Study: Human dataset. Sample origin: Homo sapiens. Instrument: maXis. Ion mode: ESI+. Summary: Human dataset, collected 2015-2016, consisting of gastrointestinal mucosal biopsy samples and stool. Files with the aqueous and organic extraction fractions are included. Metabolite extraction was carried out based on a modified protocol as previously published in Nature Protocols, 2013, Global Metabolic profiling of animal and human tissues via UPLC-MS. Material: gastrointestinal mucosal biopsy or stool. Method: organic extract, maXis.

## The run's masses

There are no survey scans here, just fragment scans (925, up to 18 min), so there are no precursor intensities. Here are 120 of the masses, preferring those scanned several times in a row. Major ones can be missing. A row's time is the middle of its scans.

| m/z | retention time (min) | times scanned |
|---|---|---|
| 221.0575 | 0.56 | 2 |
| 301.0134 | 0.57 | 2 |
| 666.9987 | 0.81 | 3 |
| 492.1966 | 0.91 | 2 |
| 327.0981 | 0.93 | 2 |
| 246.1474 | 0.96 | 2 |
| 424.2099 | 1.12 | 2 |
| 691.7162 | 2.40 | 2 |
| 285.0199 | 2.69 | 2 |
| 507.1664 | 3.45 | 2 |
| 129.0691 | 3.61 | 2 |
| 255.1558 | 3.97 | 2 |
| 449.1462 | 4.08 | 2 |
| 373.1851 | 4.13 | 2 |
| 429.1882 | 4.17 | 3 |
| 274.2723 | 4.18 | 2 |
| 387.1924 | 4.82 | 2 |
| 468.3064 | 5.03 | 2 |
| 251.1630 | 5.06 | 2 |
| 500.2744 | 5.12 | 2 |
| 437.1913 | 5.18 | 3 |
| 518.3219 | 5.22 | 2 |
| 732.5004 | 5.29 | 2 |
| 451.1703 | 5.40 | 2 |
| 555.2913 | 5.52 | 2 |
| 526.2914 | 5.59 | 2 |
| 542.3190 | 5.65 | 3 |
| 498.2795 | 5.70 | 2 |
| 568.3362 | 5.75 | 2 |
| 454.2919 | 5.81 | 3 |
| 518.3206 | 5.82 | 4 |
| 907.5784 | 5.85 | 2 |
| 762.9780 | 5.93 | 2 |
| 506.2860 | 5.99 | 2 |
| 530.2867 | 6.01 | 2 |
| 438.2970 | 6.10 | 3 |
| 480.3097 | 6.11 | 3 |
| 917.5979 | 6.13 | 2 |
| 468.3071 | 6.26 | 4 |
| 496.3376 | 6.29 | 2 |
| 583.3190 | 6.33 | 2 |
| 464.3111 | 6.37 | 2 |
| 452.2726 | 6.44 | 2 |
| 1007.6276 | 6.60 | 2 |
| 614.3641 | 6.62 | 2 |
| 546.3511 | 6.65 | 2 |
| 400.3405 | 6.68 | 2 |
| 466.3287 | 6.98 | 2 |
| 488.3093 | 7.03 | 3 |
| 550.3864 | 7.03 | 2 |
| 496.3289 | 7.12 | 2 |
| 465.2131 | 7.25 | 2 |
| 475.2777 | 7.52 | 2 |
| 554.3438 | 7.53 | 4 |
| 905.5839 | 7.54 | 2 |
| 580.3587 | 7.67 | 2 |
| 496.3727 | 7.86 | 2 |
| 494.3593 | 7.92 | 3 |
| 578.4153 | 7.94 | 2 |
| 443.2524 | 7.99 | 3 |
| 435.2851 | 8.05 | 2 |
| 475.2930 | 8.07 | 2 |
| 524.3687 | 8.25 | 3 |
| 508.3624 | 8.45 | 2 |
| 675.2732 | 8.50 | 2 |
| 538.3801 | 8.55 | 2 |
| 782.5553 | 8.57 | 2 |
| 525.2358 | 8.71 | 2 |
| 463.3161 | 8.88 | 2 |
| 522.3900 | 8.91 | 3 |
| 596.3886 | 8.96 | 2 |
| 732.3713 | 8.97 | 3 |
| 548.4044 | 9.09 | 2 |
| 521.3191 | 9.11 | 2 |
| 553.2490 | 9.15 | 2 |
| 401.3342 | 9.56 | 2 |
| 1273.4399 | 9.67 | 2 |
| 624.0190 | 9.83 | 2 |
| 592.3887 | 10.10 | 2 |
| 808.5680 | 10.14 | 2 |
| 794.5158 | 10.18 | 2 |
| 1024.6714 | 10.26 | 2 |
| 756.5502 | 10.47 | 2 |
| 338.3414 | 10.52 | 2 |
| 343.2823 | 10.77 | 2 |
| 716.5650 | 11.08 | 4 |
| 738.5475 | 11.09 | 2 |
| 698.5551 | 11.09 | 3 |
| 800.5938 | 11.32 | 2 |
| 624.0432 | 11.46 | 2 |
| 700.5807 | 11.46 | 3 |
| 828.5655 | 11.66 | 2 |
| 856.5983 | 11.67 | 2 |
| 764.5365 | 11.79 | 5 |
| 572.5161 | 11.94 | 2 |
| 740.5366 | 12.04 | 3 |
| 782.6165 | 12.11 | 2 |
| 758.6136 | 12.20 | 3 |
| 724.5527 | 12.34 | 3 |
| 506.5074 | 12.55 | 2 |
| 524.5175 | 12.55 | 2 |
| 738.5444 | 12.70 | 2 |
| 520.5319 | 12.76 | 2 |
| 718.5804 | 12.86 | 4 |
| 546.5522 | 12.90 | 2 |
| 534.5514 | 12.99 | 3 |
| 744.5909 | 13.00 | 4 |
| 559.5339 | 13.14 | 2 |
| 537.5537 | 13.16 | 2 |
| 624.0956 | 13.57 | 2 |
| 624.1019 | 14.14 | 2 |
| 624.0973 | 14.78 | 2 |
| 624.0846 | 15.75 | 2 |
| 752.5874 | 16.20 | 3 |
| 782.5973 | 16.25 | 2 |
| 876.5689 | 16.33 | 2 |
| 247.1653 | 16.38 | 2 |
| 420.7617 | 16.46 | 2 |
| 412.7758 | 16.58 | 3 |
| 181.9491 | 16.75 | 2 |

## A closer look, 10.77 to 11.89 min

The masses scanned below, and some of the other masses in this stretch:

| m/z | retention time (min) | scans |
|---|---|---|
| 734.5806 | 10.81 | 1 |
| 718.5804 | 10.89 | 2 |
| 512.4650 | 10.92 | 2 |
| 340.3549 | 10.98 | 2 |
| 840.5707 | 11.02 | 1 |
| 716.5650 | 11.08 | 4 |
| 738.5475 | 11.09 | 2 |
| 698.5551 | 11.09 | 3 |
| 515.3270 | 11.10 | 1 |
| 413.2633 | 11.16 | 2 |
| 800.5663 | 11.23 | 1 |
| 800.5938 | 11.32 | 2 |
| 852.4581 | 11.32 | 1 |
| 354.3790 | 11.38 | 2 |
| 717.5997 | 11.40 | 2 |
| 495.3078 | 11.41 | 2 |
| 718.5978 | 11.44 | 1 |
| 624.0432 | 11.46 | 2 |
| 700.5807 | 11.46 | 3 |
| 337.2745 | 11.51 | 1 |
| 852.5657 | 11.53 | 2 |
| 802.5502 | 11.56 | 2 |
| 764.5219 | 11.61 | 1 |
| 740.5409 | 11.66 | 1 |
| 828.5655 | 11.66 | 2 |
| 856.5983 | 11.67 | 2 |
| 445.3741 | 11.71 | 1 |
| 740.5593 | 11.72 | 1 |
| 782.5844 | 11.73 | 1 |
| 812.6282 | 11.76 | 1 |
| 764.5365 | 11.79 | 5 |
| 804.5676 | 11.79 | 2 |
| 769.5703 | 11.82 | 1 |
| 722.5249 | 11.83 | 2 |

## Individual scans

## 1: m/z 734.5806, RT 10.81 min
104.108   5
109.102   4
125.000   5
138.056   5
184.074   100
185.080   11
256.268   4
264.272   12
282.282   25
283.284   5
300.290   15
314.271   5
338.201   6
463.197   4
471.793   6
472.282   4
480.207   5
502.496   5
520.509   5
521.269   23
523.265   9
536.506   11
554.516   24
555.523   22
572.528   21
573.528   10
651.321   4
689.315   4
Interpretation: Losses from the precursor: C6H10O5 to 572.528, C6H12O6 to 554.516. By mass alone: 104.108 C5H14NO+.

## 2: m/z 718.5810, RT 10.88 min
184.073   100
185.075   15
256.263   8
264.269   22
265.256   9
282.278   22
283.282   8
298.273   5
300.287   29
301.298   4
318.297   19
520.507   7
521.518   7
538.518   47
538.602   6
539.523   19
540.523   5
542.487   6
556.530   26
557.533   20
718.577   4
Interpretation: Formula C40H79NO9 ([M+H]+), rings plus double bonds: 2. No structure assigned.
Peaks: m/z 256.263 C16H34NO+; m/z 264.269 C18H34N+; m/z 282.278 C18H36NO+; m/z 298.273 C18H36NO2+; m/z 300.287 C18H38NO2+; m/z 318.297 C18H40NO3+; m/z 520.507 C34H66NO2+; m/z 538.518 C34H68NO3+; m/z 556.530 C34H70NO4+; m/z 718.577 C40H80NO9+ precursor

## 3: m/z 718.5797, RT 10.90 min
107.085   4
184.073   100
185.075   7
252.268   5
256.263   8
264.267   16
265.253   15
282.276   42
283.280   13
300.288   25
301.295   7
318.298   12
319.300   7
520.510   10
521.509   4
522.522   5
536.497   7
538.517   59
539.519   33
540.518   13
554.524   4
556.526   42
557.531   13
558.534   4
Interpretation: Losses from the precursor: C6H10O5 to 556.526, C6H12O6 to 538.517.

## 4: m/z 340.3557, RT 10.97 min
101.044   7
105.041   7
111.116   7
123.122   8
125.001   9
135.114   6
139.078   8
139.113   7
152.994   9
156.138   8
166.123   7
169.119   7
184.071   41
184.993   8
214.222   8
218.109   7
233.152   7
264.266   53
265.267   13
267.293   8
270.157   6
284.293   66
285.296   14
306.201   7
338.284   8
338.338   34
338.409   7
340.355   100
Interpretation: Losses from the precursor: C4H8 to 284.293. By mass alone: 111.116 C8H15+.

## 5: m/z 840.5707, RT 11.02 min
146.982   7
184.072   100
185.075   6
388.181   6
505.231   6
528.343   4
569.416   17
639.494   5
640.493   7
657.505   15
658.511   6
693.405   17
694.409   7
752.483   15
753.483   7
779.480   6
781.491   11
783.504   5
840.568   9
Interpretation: Best ion formula, uncertain: C46H83NO10P+. Class: Glycerophospholipids.
Peaks: m/z 146.982 C4H4O4P+; m/z 184.072 C5H15NO4P+; m/z 528.343 C28H51NO6P+; m/z 752.483 C41H71NO9P+ (C5H12O lost); m/z 781.491 C43H74O10P+ (C3H9N lost); m/z 840.568 C46H83NO10P+ precursor

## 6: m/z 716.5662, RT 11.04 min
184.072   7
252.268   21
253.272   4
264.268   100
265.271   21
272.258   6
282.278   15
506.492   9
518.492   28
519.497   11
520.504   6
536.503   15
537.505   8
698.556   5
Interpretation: C40H78NO9+; most likely C40H77NO9 as [M+H]+. No structure assigned. Class: Sphingolipids.
Peaks: m/z 252.268 C17H34N+; m/z 264.268 C18H34N+; m/z 272.258 C16H34NO2+; m/z 282.278 C18H36NO+; m/z 506.492 C33H64NO2+; m/z 518.492 C34H64NO2+; m/z 520.504 C34H66NO2+; m/z 536.503 C34H66NO3+; m/z 698.556 C40H76NO8+ (H2O lost)

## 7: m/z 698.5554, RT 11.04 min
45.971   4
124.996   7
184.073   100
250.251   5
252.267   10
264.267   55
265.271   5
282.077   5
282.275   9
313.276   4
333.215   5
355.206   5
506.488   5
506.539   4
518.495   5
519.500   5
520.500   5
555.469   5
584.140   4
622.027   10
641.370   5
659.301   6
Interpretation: Elutes with scan 6, and together they fit one molecule, C40H77NO9, as [M+H]+ there and [M+H-H2O]+ here. Going by this scan only: Fragments are those of a hexosylceramide. Mass fits HexCer 18:1;O2/16:1, C40H75NO8, as [M+H]+.
Peaks: m/z 250.251 C17H32N+; m/z 252.267 C17H34N+; m/z 264.267 C18H34N+; m/z 282.275 C18H36NO+; m/z 506.488 C33H64NO2+; m/z 518.495 C34H64NO2+; m/z 555.469 C37H63O3+

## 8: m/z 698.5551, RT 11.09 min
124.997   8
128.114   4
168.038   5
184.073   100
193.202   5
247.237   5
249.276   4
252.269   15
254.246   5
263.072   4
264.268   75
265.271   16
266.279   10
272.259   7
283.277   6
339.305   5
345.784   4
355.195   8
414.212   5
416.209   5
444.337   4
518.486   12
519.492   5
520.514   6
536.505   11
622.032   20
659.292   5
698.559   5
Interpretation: Appears at about the same time as scan 6, and the two masses fit one molecule, C40H77NO9, as [M+H]+ there and [M+H-H2O]+ here. From this scan alone: Level 3: HexCer 18:1;O2/16:1 | C40H75NO8 | [M+H]+.
Peaks: m/z 252.269 C17H34N+; m/z 254.246 C16H32NO+; m/z 264.268 C18H34N+; m/z 272.259 C16H34NO2+; m/z 339.305 C25H39+; m/z 518.486 C34H64NO2+; m/z 536.505 C34H66NO3+; m/z 698.559 C40H76NO8+ precursor

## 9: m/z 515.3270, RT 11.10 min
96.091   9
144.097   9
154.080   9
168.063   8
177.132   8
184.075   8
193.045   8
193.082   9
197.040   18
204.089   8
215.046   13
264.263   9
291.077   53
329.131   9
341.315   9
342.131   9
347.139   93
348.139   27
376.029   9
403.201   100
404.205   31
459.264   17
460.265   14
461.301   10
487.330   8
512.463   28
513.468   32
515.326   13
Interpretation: C31H48O4P+; most likely C31H47O4P as [M+H]+. No structure assigned.
Peaks: m/z 291.077 C15H16O4P+; m/z 329.131 C19H22O3P+; m/z 341.315 C25H41+; m/z 347.139 C19H24O4P+; m/z 403.201 C23H32O4P+; m/z 459.264 C27H40O4P+ (C4H8 lost); m/z 487.330 C30H48O3P+ (CO lost); m/z 515.326 C31H48O4P+ precursor
Chance of each structure for C31H47O4P [M+H]+: CC(=O)CP(=O)(Oc1ccc(C(C)(C)C)cc1C(C)(C)C)Oc1ccc(C(C)(C)C)cc1C(C)(C)C (in silico), p=6%; CC(C)(C)c1cc2c(c(C(C)(C)C)c1)OP(=O)(O)Oc1c(cc(C(C)(C)C)cc1C(C)(C)C)CCC2, p=6%; none of these, p=88%

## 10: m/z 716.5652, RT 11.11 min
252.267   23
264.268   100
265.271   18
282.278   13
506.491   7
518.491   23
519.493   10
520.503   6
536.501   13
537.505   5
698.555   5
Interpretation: C40H78NO9+; most likely C40H77NO9 as [M+H]+. No structure assigned. Class: Sphingolipids.
Peaks: m/z 252.267 C17H34N+; m/z 264.268 C18H34N+; m/z 282.278 C18H36NO+; m/z 506.491 C33H64NO2+; m/z 518.491 C34H64NO2+; m/z 520.503 C34H66NO2+; m/z 536.501 C34H66NO3+; m/z 698.555 C40H76NO8+ (H2O lost)

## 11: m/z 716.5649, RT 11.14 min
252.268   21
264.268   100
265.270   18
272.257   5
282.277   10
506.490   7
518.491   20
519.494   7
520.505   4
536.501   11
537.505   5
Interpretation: C40H78NO9+; most likely C40H77NO9 as [M+H]+. No structure assigned. Class: Sphingolipids.
Peaks: m/z 252.268 C17H34N+; m/z 264.268 C18H34N+; m/z 272.257 C16H34NO2+; m/z 282.277 C18H36NO+; m/z 506.490 C33H64NO2+; m/z 518.491 C34H64NO2+; m/z 520.505 C34H66NO2+; m/z 536.501 C34H66NO3+

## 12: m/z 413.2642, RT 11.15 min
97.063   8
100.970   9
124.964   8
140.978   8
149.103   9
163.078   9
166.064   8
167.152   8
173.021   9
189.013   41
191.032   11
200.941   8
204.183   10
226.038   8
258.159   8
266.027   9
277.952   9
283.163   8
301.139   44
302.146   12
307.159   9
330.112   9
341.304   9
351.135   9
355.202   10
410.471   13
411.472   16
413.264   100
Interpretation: Best ion formula, uncertain: C24H38NaO4+.

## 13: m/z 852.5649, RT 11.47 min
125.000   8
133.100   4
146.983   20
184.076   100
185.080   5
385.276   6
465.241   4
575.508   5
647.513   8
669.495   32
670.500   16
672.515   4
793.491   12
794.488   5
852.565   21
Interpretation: Best ion formula, uncertain: C45H84NNaO10P+.
Peaks: m/z 133.100 C10H13+; m/z 146.983 C4H4O4P+; m/z 184.076 C12H10NO+; m/z 793.491 C42H75NaO10P+ (C3H9N lost); m/z 794.488 C41H74NNaO10P+ (C4H10 lost); m/z 852.565 C45H84NNaO10P+ precursor

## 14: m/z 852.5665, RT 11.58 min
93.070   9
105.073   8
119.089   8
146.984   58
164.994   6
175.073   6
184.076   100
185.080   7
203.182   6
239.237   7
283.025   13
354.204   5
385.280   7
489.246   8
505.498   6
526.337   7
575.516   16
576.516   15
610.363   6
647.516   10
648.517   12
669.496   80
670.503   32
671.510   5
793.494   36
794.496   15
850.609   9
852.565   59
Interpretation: Tentatively the lipid PS 41:5 (C47H82NO10P, [M+H]+).
Peaks: m/z 93.070 C7H9+; m/z 146.984 C4H4O4P+; m/z 164.994 C4H6O5P+; m/z 175.073 C11H11O2+; m/z 184.076 C12H10NO+; m/z 239.237 C16H31O+; m/z 505.498 C34H65O2+; m/z 610.363 C29H57NO10P+; m/z 648.517 C39H70NO6+; m/z 793.494 C44H74O10P+ (C3H9N lost); m/z 852.565 C47H83NO10P+ precursor

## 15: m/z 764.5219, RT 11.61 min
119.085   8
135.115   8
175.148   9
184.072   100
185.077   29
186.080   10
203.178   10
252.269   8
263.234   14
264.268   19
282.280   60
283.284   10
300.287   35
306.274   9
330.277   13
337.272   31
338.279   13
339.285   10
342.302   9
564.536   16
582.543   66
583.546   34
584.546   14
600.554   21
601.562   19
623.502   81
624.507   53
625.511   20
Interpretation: Best ion formula, uncertain: C43H75NO8P+.
Peaks: m/z 119.085 C9H11+; m/z 135.115 C10H15+; m/z 175.148 C13H19+; m/z 184.072 C5H15NO4P+; m/z 203.178 C15H23+; m/z 252.269 C17H34N+; m/z 263.234 C18H31O+; m/z 264.268 C18H34N+; m/z 282.280 C18H36NO+; m/z 300.287 C18H38NO2+; m/z 330.277 C22H36NO+; m/z 337.272 C21H37O3+; m/z 338.279 C17H41NO3P+; m/z 339.285 C21H39O3+; m/z 583.546 C40H71O2+; m/z 623.502 C41H67O4+; m/z 624.507 C37H71NO4P+

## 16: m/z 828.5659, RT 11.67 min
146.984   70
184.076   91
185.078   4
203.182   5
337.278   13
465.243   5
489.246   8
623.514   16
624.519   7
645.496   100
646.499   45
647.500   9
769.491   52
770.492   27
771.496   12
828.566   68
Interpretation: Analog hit: PC 34:1 | [M+Na]+ | delta +46.0055 | +CH2O2. So [M+Na]+ of C43H84NO10P. Treat the relationship as a lead only.
Peaks: m/z 146.984 C4H4O4P+; m/z 184.076 C12H10NO+; m/z 769.491 C40H75NaO10P+ (C3H9N lost); m/z 770.492 C39H74NNaO10P+ (C4H10 lost); m/z 828.566 C43H84NNaO10P+ precursor

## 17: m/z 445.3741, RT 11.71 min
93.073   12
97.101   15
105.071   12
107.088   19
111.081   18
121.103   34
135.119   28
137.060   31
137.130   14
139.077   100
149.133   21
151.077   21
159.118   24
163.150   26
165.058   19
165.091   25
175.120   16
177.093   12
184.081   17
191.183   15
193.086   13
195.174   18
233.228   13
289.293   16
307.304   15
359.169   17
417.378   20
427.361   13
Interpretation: Losses from the precursor: H2O to 427.361, CO to 417.378. By mass alone: 149.133 C11H17+, 111.081 C7H11O+, 97.101 C7H13+.

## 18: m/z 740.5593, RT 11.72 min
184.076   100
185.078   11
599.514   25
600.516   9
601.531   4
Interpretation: Likely the lipid PC O-34:4 (C42H78NO7P, [M+H]+).
Peaks: m/z 184.076 C12H10NO+; m/z 599.514 C36H72O4P+; m/z 601.531 C36H74O4P+

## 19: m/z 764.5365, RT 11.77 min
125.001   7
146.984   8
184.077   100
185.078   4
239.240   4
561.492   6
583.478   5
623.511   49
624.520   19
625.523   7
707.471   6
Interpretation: Best ion formula, uncertain: C40H79NO10P+. This scan alone may not settle the call.

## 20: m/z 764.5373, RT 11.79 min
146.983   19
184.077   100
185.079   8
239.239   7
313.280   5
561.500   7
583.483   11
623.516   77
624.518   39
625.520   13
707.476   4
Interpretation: Best ion formula, uncertain: C40H79NO10P+. This scan alone may not settle the call.
Peaks: m/z 146.983 C4H4O4P+; m/z 561.500 C33H70O4P+; m/z 583.483 C35H68O4P+; m/z 624.518 C37H70NO6+; m/z 707.476 C37H72O10P+ (C3H7N lost)

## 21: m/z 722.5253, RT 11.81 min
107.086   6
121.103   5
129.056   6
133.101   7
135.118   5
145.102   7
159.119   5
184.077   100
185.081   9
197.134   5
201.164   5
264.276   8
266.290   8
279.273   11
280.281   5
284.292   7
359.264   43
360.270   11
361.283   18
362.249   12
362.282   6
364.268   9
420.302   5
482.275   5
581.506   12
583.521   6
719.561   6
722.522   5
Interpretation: Best ion formula, uncertain: C38H77NO9P+.

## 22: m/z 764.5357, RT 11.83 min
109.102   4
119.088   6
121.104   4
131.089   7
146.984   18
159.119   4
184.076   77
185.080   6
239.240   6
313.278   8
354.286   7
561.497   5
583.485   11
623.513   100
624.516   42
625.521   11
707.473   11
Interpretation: Best ion formula, uncertain: C40H79NO10P+. This scan alone may not settle the call.
Peaks: m/z 146.984 C4H4O4P+; m/z 184.076 C12H10NO+; m/z 561.497 C33H70O4P+; m/z 623.513 C38H72O4P+

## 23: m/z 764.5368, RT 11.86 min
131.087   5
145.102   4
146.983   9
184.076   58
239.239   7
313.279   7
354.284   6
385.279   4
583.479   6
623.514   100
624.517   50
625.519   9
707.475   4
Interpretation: Best ion formula, uncertain: C40H79NO10P+. This scan alone may not settle the call.
Peaks: m/z 146.983 C4H4O4P+; m/z 184.076 C12H10NO+; m/z 583.479 C35H68O4P+; m/z 623.514 C38H72O4P+; m/z 624.517 C37H70NO6+; m/z 707.475 C37H72O10P+ (C3H7N lost)

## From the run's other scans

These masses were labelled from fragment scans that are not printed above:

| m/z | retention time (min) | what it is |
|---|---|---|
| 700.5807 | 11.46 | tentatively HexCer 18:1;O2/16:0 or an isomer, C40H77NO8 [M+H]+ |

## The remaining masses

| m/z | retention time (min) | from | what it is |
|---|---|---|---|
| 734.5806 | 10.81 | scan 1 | unknown |
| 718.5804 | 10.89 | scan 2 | probably C40H79NO9 [M+H]+ |
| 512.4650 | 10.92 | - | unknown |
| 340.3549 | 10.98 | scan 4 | unknown |
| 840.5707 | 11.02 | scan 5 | tentatively C46H83NO10P+ |
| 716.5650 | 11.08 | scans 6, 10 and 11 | probably C40H77NO9 [M+H]+ |
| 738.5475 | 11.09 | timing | probably [M+Na]+ of the molecule that gives 716.5650 (C40H77NO9) |
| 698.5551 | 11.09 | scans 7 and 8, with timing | HexCer 18:1;O2/16:1, C40H75NO8 [M+H]+, though it may just be [M+H-H2O]+ of the molecule that gives 716.5650 (C40H77NO9) |
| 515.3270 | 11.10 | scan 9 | probably C31H47O4P [M+H]+ |
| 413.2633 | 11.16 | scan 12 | tentatively C24H38NaO4+ |
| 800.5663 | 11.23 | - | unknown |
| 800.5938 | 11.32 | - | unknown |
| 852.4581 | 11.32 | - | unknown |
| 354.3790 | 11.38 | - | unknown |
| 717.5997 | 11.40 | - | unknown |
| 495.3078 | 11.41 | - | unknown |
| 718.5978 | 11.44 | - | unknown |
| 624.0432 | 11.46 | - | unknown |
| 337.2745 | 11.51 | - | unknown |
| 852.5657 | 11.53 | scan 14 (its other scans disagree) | tentatively PS 41:5, C47H82NO10P [M+H]+ |
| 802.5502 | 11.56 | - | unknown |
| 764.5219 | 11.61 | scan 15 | tentatively C43H75NO8P+ |
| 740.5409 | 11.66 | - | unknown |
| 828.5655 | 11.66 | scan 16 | probably C43H84NO10P [M+Na]+ |
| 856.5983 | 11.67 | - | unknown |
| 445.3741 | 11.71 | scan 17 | unknown |
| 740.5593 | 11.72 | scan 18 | likely PC O-34:4, C42H78NO7P [M+H]+ |
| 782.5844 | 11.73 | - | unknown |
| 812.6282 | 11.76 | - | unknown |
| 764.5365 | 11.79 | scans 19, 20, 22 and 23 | tentatively C40H79NO10P+ |
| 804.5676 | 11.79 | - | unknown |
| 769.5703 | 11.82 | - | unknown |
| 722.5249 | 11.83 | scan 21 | tentatively C38H77NO9P+ |

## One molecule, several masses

- At 11.08 min, 2 masses probably come from one molecule, C40H77NO9: 716.5650 [M+H]+ and 738.5475 [M+Na]+.